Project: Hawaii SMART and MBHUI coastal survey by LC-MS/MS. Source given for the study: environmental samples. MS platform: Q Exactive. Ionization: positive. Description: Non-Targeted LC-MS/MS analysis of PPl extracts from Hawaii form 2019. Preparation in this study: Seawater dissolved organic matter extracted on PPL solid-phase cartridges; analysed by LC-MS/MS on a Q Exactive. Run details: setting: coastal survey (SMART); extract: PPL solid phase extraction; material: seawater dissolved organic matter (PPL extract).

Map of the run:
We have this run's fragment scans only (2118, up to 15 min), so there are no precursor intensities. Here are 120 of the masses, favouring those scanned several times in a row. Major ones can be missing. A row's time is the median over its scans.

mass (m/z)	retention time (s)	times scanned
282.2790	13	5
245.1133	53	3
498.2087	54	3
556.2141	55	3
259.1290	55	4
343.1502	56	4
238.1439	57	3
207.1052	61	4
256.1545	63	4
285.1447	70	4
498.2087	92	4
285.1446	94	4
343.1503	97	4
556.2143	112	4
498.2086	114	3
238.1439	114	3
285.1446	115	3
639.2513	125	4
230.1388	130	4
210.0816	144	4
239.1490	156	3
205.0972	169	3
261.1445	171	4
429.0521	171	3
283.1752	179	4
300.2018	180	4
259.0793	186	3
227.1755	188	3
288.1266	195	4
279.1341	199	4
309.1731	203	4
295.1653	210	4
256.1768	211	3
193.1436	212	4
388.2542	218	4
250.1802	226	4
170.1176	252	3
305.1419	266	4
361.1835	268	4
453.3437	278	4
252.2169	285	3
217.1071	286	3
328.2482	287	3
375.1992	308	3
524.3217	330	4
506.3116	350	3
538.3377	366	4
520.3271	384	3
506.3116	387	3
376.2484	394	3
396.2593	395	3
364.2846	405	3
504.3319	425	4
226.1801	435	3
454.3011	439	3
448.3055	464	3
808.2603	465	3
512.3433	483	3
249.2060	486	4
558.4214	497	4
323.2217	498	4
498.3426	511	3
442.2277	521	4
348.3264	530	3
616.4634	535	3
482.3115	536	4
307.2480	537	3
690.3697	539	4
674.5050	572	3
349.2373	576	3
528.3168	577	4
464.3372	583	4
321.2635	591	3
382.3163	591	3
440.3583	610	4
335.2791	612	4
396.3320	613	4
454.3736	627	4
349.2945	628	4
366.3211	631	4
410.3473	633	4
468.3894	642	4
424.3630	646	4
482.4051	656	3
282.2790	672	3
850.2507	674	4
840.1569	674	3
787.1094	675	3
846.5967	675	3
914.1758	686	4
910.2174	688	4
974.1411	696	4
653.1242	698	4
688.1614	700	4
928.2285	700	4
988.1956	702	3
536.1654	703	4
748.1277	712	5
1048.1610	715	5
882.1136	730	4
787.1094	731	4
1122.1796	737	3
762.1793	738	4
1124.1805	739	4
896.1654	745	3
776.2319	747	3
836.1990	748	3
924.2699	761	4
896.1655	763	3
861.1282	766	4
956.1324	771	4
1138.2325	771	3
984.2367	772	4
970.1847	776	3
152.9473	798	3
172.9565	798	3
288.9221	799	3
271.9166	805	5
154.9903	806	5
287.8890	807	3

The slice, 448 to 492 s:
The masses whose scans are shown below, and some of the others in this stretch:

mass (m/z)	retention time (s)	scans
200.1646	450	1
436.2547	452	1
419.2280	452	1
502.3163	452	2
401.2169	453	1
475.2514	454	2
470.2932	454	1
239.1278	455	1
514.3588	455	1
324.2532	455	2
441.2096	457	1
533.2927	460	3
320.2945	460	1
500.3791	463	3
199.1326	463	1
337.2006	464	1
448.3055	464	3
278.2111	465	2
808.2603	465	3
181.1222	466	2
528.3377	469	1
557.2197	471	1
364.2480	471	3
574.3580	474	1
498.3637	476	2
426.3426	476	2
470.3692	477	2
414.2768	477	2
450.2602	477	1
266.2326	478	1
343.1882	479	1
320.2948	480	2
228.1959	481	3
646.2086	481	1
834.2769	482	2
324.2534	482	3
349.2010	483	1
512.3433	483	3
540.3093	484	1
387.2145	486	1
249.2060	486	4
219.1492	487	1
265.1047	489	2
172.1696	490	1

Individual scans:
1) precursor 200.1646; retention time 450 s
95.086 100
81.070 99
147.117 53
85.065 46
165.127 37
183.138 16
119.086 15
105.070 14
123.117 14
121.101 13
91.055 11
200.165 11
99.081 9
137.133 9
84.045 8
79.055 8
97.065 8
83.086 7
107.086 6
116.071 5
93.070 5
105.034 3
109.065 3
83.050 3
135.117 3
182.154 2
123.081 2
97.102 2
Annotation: Ion formula C11H22NO2+; adduct and structure open. (p = 0.96).
Assigned peaks: 79.055 C6H7+; 81.070 C6H9+ (loss of C5H13NO2); 83.086 C6H11+ (loss of C5H11NO2); 84.045 C4H6NO+ (loss of C7H16O); 85.065 C5H9O+ (loss of C6H13NO); 91.055 C7H7+; 93.070 C7H9+; 95.086 C7H11+ (loss of C4H11NO2); 97.065 C6H9O+ (loss of C5H13NO); 99.081 C6H11O+ (loss of C5H11NO); 105.070 C8H9+; 107.086 C8H11+; 116.071 C5H10NO2+ (loss of C6H12); 119.086 C9H11+; 121.101 C9H13+; 123.117 C9H15+ (loss of C2H7NO2); 137.133 C10H17+ (loss of CH5NO2); 147.117 C11H15+ (loss of 2 H2O + NH3); 165.127 C11H17O+ (loss of H2O + NH3); 183.138 C11H19O2+ (loss of NH3); 200.165 C11H22NO2+ precursor

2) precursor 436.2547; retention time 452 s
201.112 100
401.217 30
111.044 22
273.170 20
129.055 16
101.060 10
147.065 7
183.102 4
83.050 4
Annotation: Ion formula C20H38NO9+; adduct and structure open. (p = 1.00). Likely class: Hydroxy acids and derivatives.
Assigned peaks: 101.060 C5H9O2+; 111.044 C6H7O2+; 129.055 C6H9O3+; 147.065 C6H11O4+; 201.112 C10H17O4+; 273.170 C14H25O5+ (loss of C6H13NO4); 401.217 C20H33O8+ (loss of H2O + NH3)

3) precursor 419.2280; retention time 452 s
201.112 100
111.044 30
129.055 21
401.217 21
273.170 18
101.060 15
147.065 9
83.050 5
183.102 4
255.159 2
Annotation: Likely (AA-BD)2 linear, O=C(O)CCCCC(=O)OCCCCOC(=O)CCCCC(=O)OCCCCO or a close isomer (C20H34O9, [M+H]+). (p = 0.73).
Assigned peaks: 83.050 C5H7O+; 101.060 C5H9O2+; 111.044 C6H7O2+; 129.055 C6H9O3+; 147.065 C6H11O4+; 201.112 C10H17O4+; 273.170 C14H25O5+ (loss of C6H10O4); 401.217 C20H33O8+ (loss of H2O)
Structure candidates for C20H34O9 [M+H]+, most likely first: (AA-BD)2 linear, O=C(O)CCCCC(=O)OCCCCOC(=O)CCCCC(=O)OCCCCO (0.18); something else (0.82)

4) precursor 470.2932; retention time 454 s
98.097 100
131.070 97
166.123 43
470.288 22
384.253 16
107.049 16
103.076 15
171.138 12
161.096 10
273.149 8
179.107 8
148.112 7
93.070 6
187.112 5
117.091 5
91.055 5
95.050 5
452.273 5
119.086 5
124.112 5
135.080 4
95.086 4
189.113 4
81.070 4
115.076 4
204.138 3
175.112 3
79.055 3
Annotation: The ion is best explained as C25H44NO5S+.
Assigned peaks: 91.055 C7H7+; 93.070 C7H9+; 95.050 C6H7O+; 98.097 C6H12N+; 103.076 C5H11O2+; 107.049 C7H7O+; 117.091 C6H13O2+; 119.086 C9H11+; 124.112 C8H14N+; 131.070 C6H11O3+; 135.080 C9H11O+; 148.112 C10H14N+; 161.096 C11H13O+; 166.123 C10H16NO+; 171.138 C10H19O2+; 179.107 C11H15O2+; 187.112 C13H15O+; 384.253 C24H34NO3+

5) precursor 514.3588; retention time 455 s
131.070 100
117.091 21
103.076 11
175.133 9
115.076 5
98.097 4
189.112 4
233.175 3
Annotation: Ion C24H52NO10+, likely [M+NH4]+ of C24H48O10; structure open. (p = 0.98). Likely class: Organooxygen compounds.
Assigned peaks: 103.076 C5H11O2+; 115.076 C6H11O2+; 117.091 C6H13O2+; 131.070 C6H11O3+; 175.133 C9H19O3+
Structure candidates for C24H48O10 [M+NH4]+, most likely first: CC(O)COC(C)COC(C)COC(C)COC(C)COC(C)COC(C)COC(C)C(=O)O (in silico) (0.13); CC(O)COC(C)COC(C)COC(C)COC(C)COC(C)COC(C)COCCC(=O)O (0.10); CC(O)COC(C)COC(C)COC(C)C(=O)OC(C)COC(C)COC(C)COC(C)CO (0.04); something else (0.73)

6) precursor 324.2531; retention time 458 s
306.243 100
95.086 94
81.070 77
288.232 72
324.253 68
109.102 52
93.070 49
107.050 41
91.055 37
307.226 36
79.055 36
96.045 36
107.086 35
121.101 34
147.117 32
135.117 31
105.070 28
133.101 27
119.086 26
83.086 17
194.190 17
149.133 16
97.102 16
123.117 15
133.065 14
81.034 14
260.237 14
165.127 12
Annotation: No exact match. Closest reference: rosiptor, C=C1CCC2C(CN)C(C3(C)CCC(O)CC3CO)CCC12C ([M+H]+ 322.2741), shifted by +1.9793 (+O -CH2). So [M+H]+ of C19H33NO3. The scaffold is a hypothesis.
Assigned peaks: 79.055 C6H7+; 81.034 C5H5O+; 81.070 C6H9+; 83.086 C6H11+; 91.055 C7H7+; 93.070 C7H9+; 95.086 C7H11+; 97.102 C7H13+; 105.070 C8H9+; 107.050 C7H7O+; 107.086 C8H11+; 109.102 C8H13+; 119.086 C9H11+; 121.101 C9H13+; 123.117 C9H15+; 133.065 C9H9O+; 133.101 C10H13+ (loss of C9H21NO3); 135.117 C10H15+ (loss of C9H19NO3); 147.117 C11H15+ (loss of C8H19NO3); 149.133 C11H17+ (loss of C8H17NO3); 165.127 C11H17O+ (loss of C8H17NO2); 288.232 C19H30NO+ (loss of 2 H2O); 306.243 C19H32NO2+ (loss of H2O); 324.253 C19H34NO3+ precursor

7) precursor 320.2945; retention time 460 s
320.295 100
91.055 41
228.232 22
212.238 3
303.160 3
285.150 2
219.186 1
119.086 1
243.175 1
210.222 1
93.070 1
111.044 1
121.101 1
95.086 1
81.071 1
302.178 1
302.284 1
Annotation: Ion formula C21H38NO+; adduct and structure open. (p = 1.00). Likely class: Benzene and substituted derivatives.
Assigned peaks: 91.055 C7H7+; 212.238 C14H30N+ (loss of C7H8O); 228.232 C14H30NO+ (loss of C7H8); 320.295 C21H38NO+ precursor
Structure candidates for C21H38NO [M]+, most likely first: benzyl-(2-hydroxydodecyl)-dimethylazanium, CCCCCCCCCCC(O)C[N+](C)(C)Cc1ccccc1 (0.18); benzyl-(12-hydroxydodecyl)-dimethylazanium, C[N+](C)(CCCCCCCCCCCCO)Cc1ccccc1 (0.12); benzyl-(11-hydroxydodecyl)-dimethylazanium, CC(O)CCCCCCCCCC[N+](C)(C)Cc1ccccc1 (0.05); something else (0.65)

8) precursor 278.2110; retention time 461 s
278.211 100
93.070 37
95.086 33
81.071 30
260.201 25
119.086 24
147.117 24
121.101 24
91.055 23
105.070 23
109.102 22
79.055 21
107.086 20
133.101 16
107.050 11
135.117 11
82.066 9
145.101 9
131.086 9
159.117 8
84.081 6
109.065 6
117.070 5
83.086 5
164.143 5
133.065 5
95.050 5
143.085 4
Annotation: Ion formula C17H28NO2+; adduct and structure open. (p = 0.99).
Assigned peaks: 79.055 C6H7+ (loss of C11H21NO2); 81.071 C6H9+ (loss of C11H19NO2); 82.066 C5H8N+ (loss of C12H20O2); 83.086 C6H11+ (loss of C11H17NO2); 84.081 C5H10N+ (loss of C12H18O2); 91.055 C7H7+ (loss of C10H21NO2); 93.070 C7H9+ (loss of C10H19NO2); 95.050 C6H7O+ (loss of C11H21NO); 95.086 C7H11+ (loss of C10H17NO2); 105.070 C8H9+ (loss of C9H19NO2); 107.050 C7H7O+ (loss of C10H21NO); 107.086 C8H11+ (loss of C9H17NO2); 109.065 C7H9O+ (loss of C10H19NO); 109.102 C8H13+ (loss of C9H15NO2); 117.070 C9H9+ (loss of C8H19NO2); 119.086 C9H11+ (loss of C8H17NO2); 121.101 C9H13+ (loss of C8H15NO2); 131.086 C10H11+ (loss of C7H17NO2); 133.065 C9H9O+ (loss of C8H19NO); 133.101 C10H13+ (loss of C7H15NO2); 135.117 C10H15+ (loss of C7H13NO2); 143.085 C11H11+; 145.101 C11H13+ (loss of C6H15NO2); 147.117 C11H15+ (loss of C6H13NO2); 159.117 C12H15+ (loss of C5H13NO2); 164.143 C11H18N+ (loss of C6H10O2); 260.201 C17H26NO+ (loss of H2O); 278.211 C17H28NO2+ precursor

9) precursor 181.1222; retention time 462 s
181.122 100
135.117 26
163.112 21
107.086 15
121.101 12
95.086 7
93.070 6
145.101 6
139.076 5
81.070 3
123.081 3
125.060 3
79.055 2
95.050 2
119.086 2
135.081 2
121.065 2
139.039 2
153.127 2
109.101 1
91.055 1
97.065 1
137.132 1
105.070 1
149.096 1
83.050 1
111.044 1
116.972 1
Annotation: Dihydroactinidiolide, C11H16O2, [M+H]+, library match (level 2). SMILES CC1(C)CCCC2(C)OC(=O)C=C12. Class: Organoheterocyclic compounds > Benzofurans.
Assigned peaks: 79.055 C6H7+ (loss of C5H10O2); 81.070 C6H9+ (loss of C5H8O2); 91.055 C7H7+ (loss of C4H10O2); 93.070 C7H9+ (loss of C4H8O2); 95.086 C7H11+ (loss of C4H6O2); 97.065 C6H9O+ (loss of C5H8O); 105.070 C8H9+ (loss of C3H8O2); 107.086 C8H11+ (loss of C3H6O2); 109.101 C8H13+ (loss of C3H4O2); 111.044 C6H7O2+ (loss of C5H10); 119.086 C9H11+ (loss of C2H6O2); 121.065 C8H9O+ (loss of C3H8O); 121.101 C9H13+ (loss of C2H4O2); 123.081 C8H11O+ (loss of C3H6O); 125.060 C7H9O2+ (loss of C4H8); 135.117 C10H15+ (loss of CH2O2); 137.132 C10H17+ (loss of CO2); 139.076 C8H11O2+ (loss of C3H6); 145.101 C11H13+ (loss of 2 H2O); 153.127 C10H17O+ (loss of CO); 163.112 C11H15O+ (loss of H2O); 181.122 C11H17O2+ precursor

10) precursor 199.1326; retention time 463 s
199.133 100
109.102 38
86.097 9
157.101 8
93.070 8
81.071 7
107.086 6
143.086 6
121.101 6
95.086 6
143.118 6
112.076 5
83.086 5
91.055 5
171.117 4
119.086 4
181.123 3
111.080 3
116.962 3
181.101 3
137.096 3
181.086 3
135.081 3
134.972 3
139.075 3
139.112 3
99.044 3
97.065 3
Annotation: Level 4: C11H19O3+.
Assigned peaks: 81.071 C6H9+ (loss of C5H10O3); 83.086 C6H11+ (loss of C5H8O3); 91.055 C7H7+; 93.070 C7H9+ (loss of C4H10O3); 95.086 C7H11+ (loss of C4H8O3); 97.065 C6H9O+ (loss of C5H10O2); 99.044 C5H7O2+ (loss of C6H12O); 107.086 C8H11+ (loss of C3H8O3); 109.102 C8H13+ (loss of C3H6O3); 111.080 C7H11O+ (loss of C4H8O2); 119.086 C9H11+; 121.101 C9H13+ (loss of C2H6O3); 135.081 C9H11O+; 137.096 C9H13O+ (loss of C2H6O2); 139.075 C8H11O2+ (loss of C3H8O); 139.112 C9H15O+ (loss of C2H4O2); 181.123 C11H17O2+ (loss of H2O); 199.133 C11H19O3+ precursor

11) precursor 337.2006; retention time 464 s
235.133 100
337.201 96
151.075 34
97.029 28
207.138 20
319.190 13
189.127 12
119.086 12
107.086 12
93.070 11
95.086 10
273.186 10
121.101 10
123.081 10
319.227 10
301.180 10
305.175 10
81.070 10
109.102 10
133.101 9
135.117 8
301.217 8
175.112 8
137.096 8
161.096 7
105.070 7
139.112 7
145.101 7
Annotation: Ion formula C19H29O5+; adduct and structure open. (p = 1.00).
Assigned peaks: 81.070 C6H9+; 93.070 C7H9+; 95.086 C7H11+; 97.029 C5H5O2+; 105.070 C8H9+; 107.086 C8H11+; 109.102 C8H13+; 119.086 C9H11+; 121.101 C9H13+; 123.081 C8H11O+; 133.101 C10H13+; 135.117 C10H15+; 137.096 C9H13O+; 139.112 C9H15O+ (loss of C10H14O4); 145.101 C11H13+ (loss of C8H16O5); 151.075 C9H11O2+ (loss of C10H18O3); 161.096 C11H13O+ (loss of C8H16O4); 175.112 C12H15O+ (loss of C7H14O4); 189.127 C13H17O+ (loss of C6H12O4); 207.138 C13H19O2+ (loss of C6H10O3); 235.133 C14H19O3+ (loss of C5H10O2); 273.186 C18H25O2+ (loss of CH2O2 + H2O); 301.180 C19H25O3+ (loss of 2 H2O); 305.175 C18H25O4+ (loss of CH4O); 319.190 C19H27O4+ (loss of H2O); 337.201 C19H29O5+ precursor

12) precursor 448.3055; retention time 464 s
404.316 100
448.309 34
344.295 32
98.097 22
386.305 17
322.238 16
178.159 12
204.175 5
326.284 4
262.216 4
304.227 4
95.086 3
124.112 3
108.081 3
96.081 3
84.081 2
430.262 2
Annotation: Ion formula C26H42NO5+; adduct and structure open. (p = 0.99).
Assigned peaks: 98.097 C6H12N+; 178.159 C12H20N+; 204.175 C14H22N+; 322.238 C19H32NO3+ (loss of C7H10O2); 344.295 C23H38NO+ (loss of C3H4O4); 386.305 C25H40NO2+ (loss of CH2O3); 404.316 C25H42NO3+ (loss of CO2); 448.309 C26H42NO5+ precursor

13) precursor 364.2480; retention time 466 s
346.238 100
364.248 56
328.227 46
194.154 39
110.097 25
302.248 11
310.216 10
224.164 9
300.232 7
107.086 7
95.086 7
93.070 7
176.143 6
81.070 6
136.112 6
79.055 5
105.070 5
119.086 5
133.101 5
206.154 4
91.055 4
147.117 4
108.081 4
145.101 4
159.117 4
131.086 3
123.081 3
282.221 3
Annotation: Ion formula C21H34NO4+; adduct and structure open. (p = 1.00).
Assigned peaks: 79.055 C6H7+; 81.070 C6H9+; 91.055 C7H7+; 93.070 C7H9+; 95.086 C7H11+; 105.070 C8H9+; 107.086 C8H11+; 108.081 C7H10N+; 110.097 C7H12N+; 119.086 C9H11+; 133.101 C10H13+; 136.112 C9H14N+; 147.117 C11H15+; 176.143 C12H18N+ (loss of C9H16O4); 194.154 C12H20NO+ (loss of C9H14O3); 206.154 C13H20NO+ (loss of C8H14O3); 224.164 C13H22NO2+ (loss of C8H12O2); 300.232 C20H30NO+ (loss of CH2O2 + H2O); 302.248 C20H32NO+ (loss of CH2O3); 310.216 C21H28NO+ (loss of 3 H2O); 328.227 C21H30NO2+ (loss of 2 H2O); 346.238 C21H32NO3+ (loss of H2O); 364.248 C21H34NO4+ precursor

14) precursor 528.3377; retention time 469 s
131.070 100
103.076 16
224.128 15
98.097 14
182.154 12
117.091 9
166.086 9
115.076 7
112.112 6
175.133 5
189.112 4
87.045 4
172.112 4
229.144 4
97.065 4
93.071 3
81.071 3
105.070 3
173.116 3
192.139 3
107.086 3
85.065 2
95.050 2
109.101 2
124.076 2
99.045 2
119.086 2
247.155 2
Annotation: Ion C24H50NO11+, likely [M+NH4]+ of C24H46O11; structure open. (p = 0.91).
Assigned peaks: 87.045 C4H7O2+; 103.076 C5H11O2+; 115.076 C6H11O2+; 117.091 C6H13O2+; 131.070 C6H11O3+; 166.086 C9H12NO2+; 175.133 C9H19O3+; 182.154 C11H20NO+; 189.112 C9H17O4+; 224.128 C12H18NO3+

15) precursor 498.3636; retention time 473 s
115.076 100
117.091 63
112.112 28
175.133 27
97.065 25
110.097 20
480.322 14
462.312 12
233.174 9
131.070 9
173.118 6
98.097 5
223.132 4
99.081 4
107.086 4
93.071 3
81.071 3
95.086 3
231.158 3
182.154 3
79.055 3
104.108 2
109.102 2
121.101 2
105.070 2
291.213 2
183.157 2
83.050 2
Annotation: Ion formula C24H52NO9+; adduct and structure open. (p = 0.97).
Assigned peaks: 97.065 C6H9O+; 99.081 C6H11O+; 115.076 C6H11O2+; 117.091 C6H13O2+; 131.070 C6H11O3+; 173.118 C9H17O3+; 175.133 C9H19O3+; 233.174 C12H25O4+

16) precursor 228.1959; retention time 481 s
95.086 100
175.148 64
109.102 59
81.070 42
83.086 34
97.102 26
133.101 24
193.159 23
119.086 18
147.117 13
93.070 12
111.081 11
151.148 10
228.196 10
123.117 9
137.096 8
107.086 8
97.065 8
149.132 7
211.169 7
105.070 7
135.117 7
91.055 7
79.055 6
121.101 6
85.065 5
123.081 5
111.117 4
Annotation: Ion formula C13H26NO2+; adduct and structure open. (p = 1.00). Likely class: Fatty Acyls.
Assigned peaks: 79.055 C6H7+; 81.070 C6H9+ (loss of C7H17NO2); 83.086 C6H11+ (loss of C7H15NO2); 85.065 C5H9O+ (loss of C8H17NO); 91.055 C7H7+; 93.070 C7H9+; 95.086 C7H11+ (loss of C6H15NO2); 97.065 C6H9O+ (loss of C7H17NO); 97.102 C7H13+ (loss of C6H13NO2); 105.070 C8H9+; 107.086 C8H11+; 109.102 C8H13+ (loss of C5H13NO2); 111.081 C7H11O+ (loss of C6H15NO); 111.117 C8H15+ (loss of C5H11NO2); 119.086 C9H11+; 121.101 C9H13+; 123.081 C8H11O+; 123.117 C9H15+ (loss of C4H11NO2); 133.101 C10H13+; 135.117 C10H15+; 147.117 C11H15+; 149.132 C11H17+; 151.148 C11H19+ (loss of C2H7NO2); 175.148 C13H19+ (loss of 2 H2O + NH3); 193.159 C13H21O+ (loss of H2O + NH3); 211.169 C13H23O2+ (loss of NH3); 228.196 C13H26NO2+ precursor

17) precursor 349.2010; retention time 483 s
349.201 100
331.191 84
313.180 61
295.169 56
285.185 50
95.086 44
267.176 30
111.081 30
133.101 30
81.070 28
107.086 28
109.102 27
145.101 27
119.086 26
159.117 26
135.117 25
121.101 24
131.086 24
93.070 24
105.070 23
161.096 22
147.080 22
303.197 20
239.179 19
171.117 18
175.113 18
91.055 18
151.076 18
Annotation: Ion C20H29O5+, likely [M+H]+ of C20H28O5; structure open. (p = 0.84).
Assigned peaks: 81.070 C6H9+; 91.055 C7H7+; 93.070 C7H9+; 95.086 C7H11+; 105.070 C8H9+; 107.086 C8H11+; 109.102 C8H13+; 111.081 C7H11O+; 119.086 C9H11+; 121.101 C9H13+; 131.086 C10H11+; 133.101 C10H13+; 135.117 C10H15+; 145.101 C11H13+; 147.080 C10H11O+; 151.076 C9H11O2+ (loss of C11H18O3); 159.117 C12H15+ (loss of C8H14O5); 161.096 C11H13O+ (loss of C9H16O4); 171.117 C13H15+ (loss of C7H14O5); 175.113 C12H15O+ (loss of C8H14O4); 239.179 C18H23+ (loss of C2H6O5); 267.176 C19H23O+; 285.185 C19H25O2+ (loss of CH2O2 + H2O); 295.169 C20H23O2+ (loss of 3 H2O); 303.197 C19H27O3+ (loss of CH2O2); 313.180 C20H25O3+ (loss of 2 H2O); 331.191 C20H27O4+ (loss of H2O); 349.201 C20H29O5+ precursor

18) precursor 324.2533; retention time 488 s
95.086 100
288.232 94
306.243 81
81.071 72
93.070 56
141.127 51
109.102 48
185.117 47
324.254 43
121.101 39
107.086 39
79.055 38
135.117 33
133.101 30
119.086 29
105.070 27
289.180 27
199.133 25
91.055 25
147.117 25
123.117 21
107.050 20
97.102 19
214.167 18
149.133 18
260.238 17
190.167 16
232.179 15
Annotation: Ion formula C19H34NO3+; adduct and structure open. (p = 0.99).
Assigned peaks: 79.055 C6H7+; 81.071 C6H9+; 91.055 C7H7+; 93.070 C7H9+; 95.086 C7H11+; 97.102 C7H13+; 105.070 C8H9+; 107.050 C7H7O+; 107.086 C8H11+; 109.102 C8H13+; 119.086 C9H11+; 121.101 C9H13+; 123.117 C9H15+; 133.101 C10H13+ (loss of C9H21NO3); 135.117 C10H15+ (loss of C9H19NO3); 141.127 C9H17O+ (loss of C10H17NO2); 147.117 C11H15+ (loss of C8H19NO3); 149.133 C11H17+ (loss of C8H17NO3); 185.117 C10H17O3+ (loss of C9H17N); 199.133 C11H19O3+ (loss of C8H15N); 260.238 C18H30N+ (loss of CH2O2 + H2O); 288.232 C19H30NO+ (loss of 2 H2O); 306.243 C19H32NO2+ (loss of H2O); 324.254 C19H34NO3+ precursor

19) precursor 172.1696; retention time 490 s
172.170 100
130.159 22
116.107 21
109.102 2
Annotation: Ion C10H22NO+, likely [M+H]+ of C10H21NO; structure open. (p = 0.98). Likely class: Carboxylic acids and derivatives.
Assigned peaks: 109.102 C8H13+; 116.107 C6H14NO+ (loss of C4H8); 130.159 C8H20N+ (loss of C2H2O); 172.170 C10H22NO+ precursor
Structure candidates for C10H21NO [M+H]+, most likely first: N,N-Dibutylacetamide, CCCCN(CCCC)C(C)=O (0.17); something else (0.83)

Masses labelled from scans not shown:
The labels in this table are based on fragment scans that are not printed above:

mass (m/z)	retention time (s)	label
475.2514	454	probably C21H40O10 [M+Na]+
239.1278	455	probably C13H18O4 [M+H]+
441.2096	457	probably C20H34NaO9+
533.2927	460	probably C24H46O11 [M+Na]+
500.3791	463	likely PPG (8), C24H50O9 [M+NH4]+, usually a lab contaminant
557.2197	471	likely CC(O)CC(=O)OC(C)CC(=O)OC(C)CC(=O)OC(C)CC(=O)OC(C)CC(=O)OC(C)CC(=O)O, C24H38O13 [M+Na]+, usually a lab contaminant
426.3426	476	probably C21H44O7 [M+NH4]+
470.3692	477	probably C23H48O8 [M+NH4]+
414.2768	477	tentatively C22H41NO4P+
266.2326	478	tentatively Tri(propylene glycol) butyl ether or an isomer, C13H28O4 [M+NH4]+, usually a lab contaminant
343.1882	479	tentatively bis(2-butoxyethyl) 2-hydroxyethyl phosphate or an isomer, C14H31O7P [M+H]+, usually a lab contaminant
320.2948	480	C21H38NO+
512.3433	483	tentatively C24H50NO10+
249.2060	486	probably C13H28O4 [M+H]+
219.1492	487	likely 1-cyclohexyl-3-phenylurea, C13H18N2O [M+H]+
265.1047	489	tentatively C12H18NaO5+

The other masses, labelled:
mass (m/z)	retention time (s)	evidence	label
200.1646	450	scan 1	C11H22NO2+
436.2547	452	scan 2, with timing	probably [M+NH4]+ of the molecule that gives 419.2280 (likely (AA-BD)2 linear or an isomer), usually a lab contaminant
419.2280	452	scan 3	likely (AA-BD)2 linear or an isomer, C20H34O9 [M+H]+, usually a lab contaminant
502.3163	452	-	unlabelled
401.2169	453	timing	probably [M+H-H2O]+ of the molecule that gives 419.2280 (likely (AA-BD)2 linear or an isomer), usually a lab contaminant
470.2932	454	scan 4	C25H44NO5S+
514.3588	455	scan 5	probably C24H48O10 [M+NH4]+
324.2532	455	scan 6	probably C19H33NO3 [M+H]+
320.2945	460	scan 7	C21H38NO+
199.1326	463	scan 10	C11H19O3+
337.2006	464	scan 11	C19H29O5+
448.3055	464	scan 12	C26H42NO5+
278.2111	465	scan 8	C17H28NO2+
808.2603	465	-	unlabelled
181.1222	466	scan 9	putatively Dihydroactinidiolide, C11H16O2 [M+H]+
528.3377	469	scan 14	probably C24H46O11 [M+NH4]+
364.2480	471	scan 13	C21H34NO4+
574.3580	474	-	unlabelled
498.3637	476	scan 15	C24H52NO9+
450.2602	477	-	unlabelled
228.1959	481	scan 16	C13H26NO2+
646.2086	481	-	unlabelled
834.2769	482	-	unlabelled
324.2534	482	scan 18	C19H34NO3+
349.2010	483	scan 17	probably C20H28O5 [M+H]+
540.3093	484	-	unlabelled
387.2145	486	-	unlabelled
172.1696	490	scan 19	probably C10H21NO [M+H]+

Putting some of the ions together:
- At 452 s, 3 masses probably come from one molecule, likely (AA-BD)2 linear or an isomer (C20H34O9), usually a lab contaminant: 419.2280 [M+H]+, 436.2547 [M+NH4]+ and 401.2169 [M+H-H2O]+.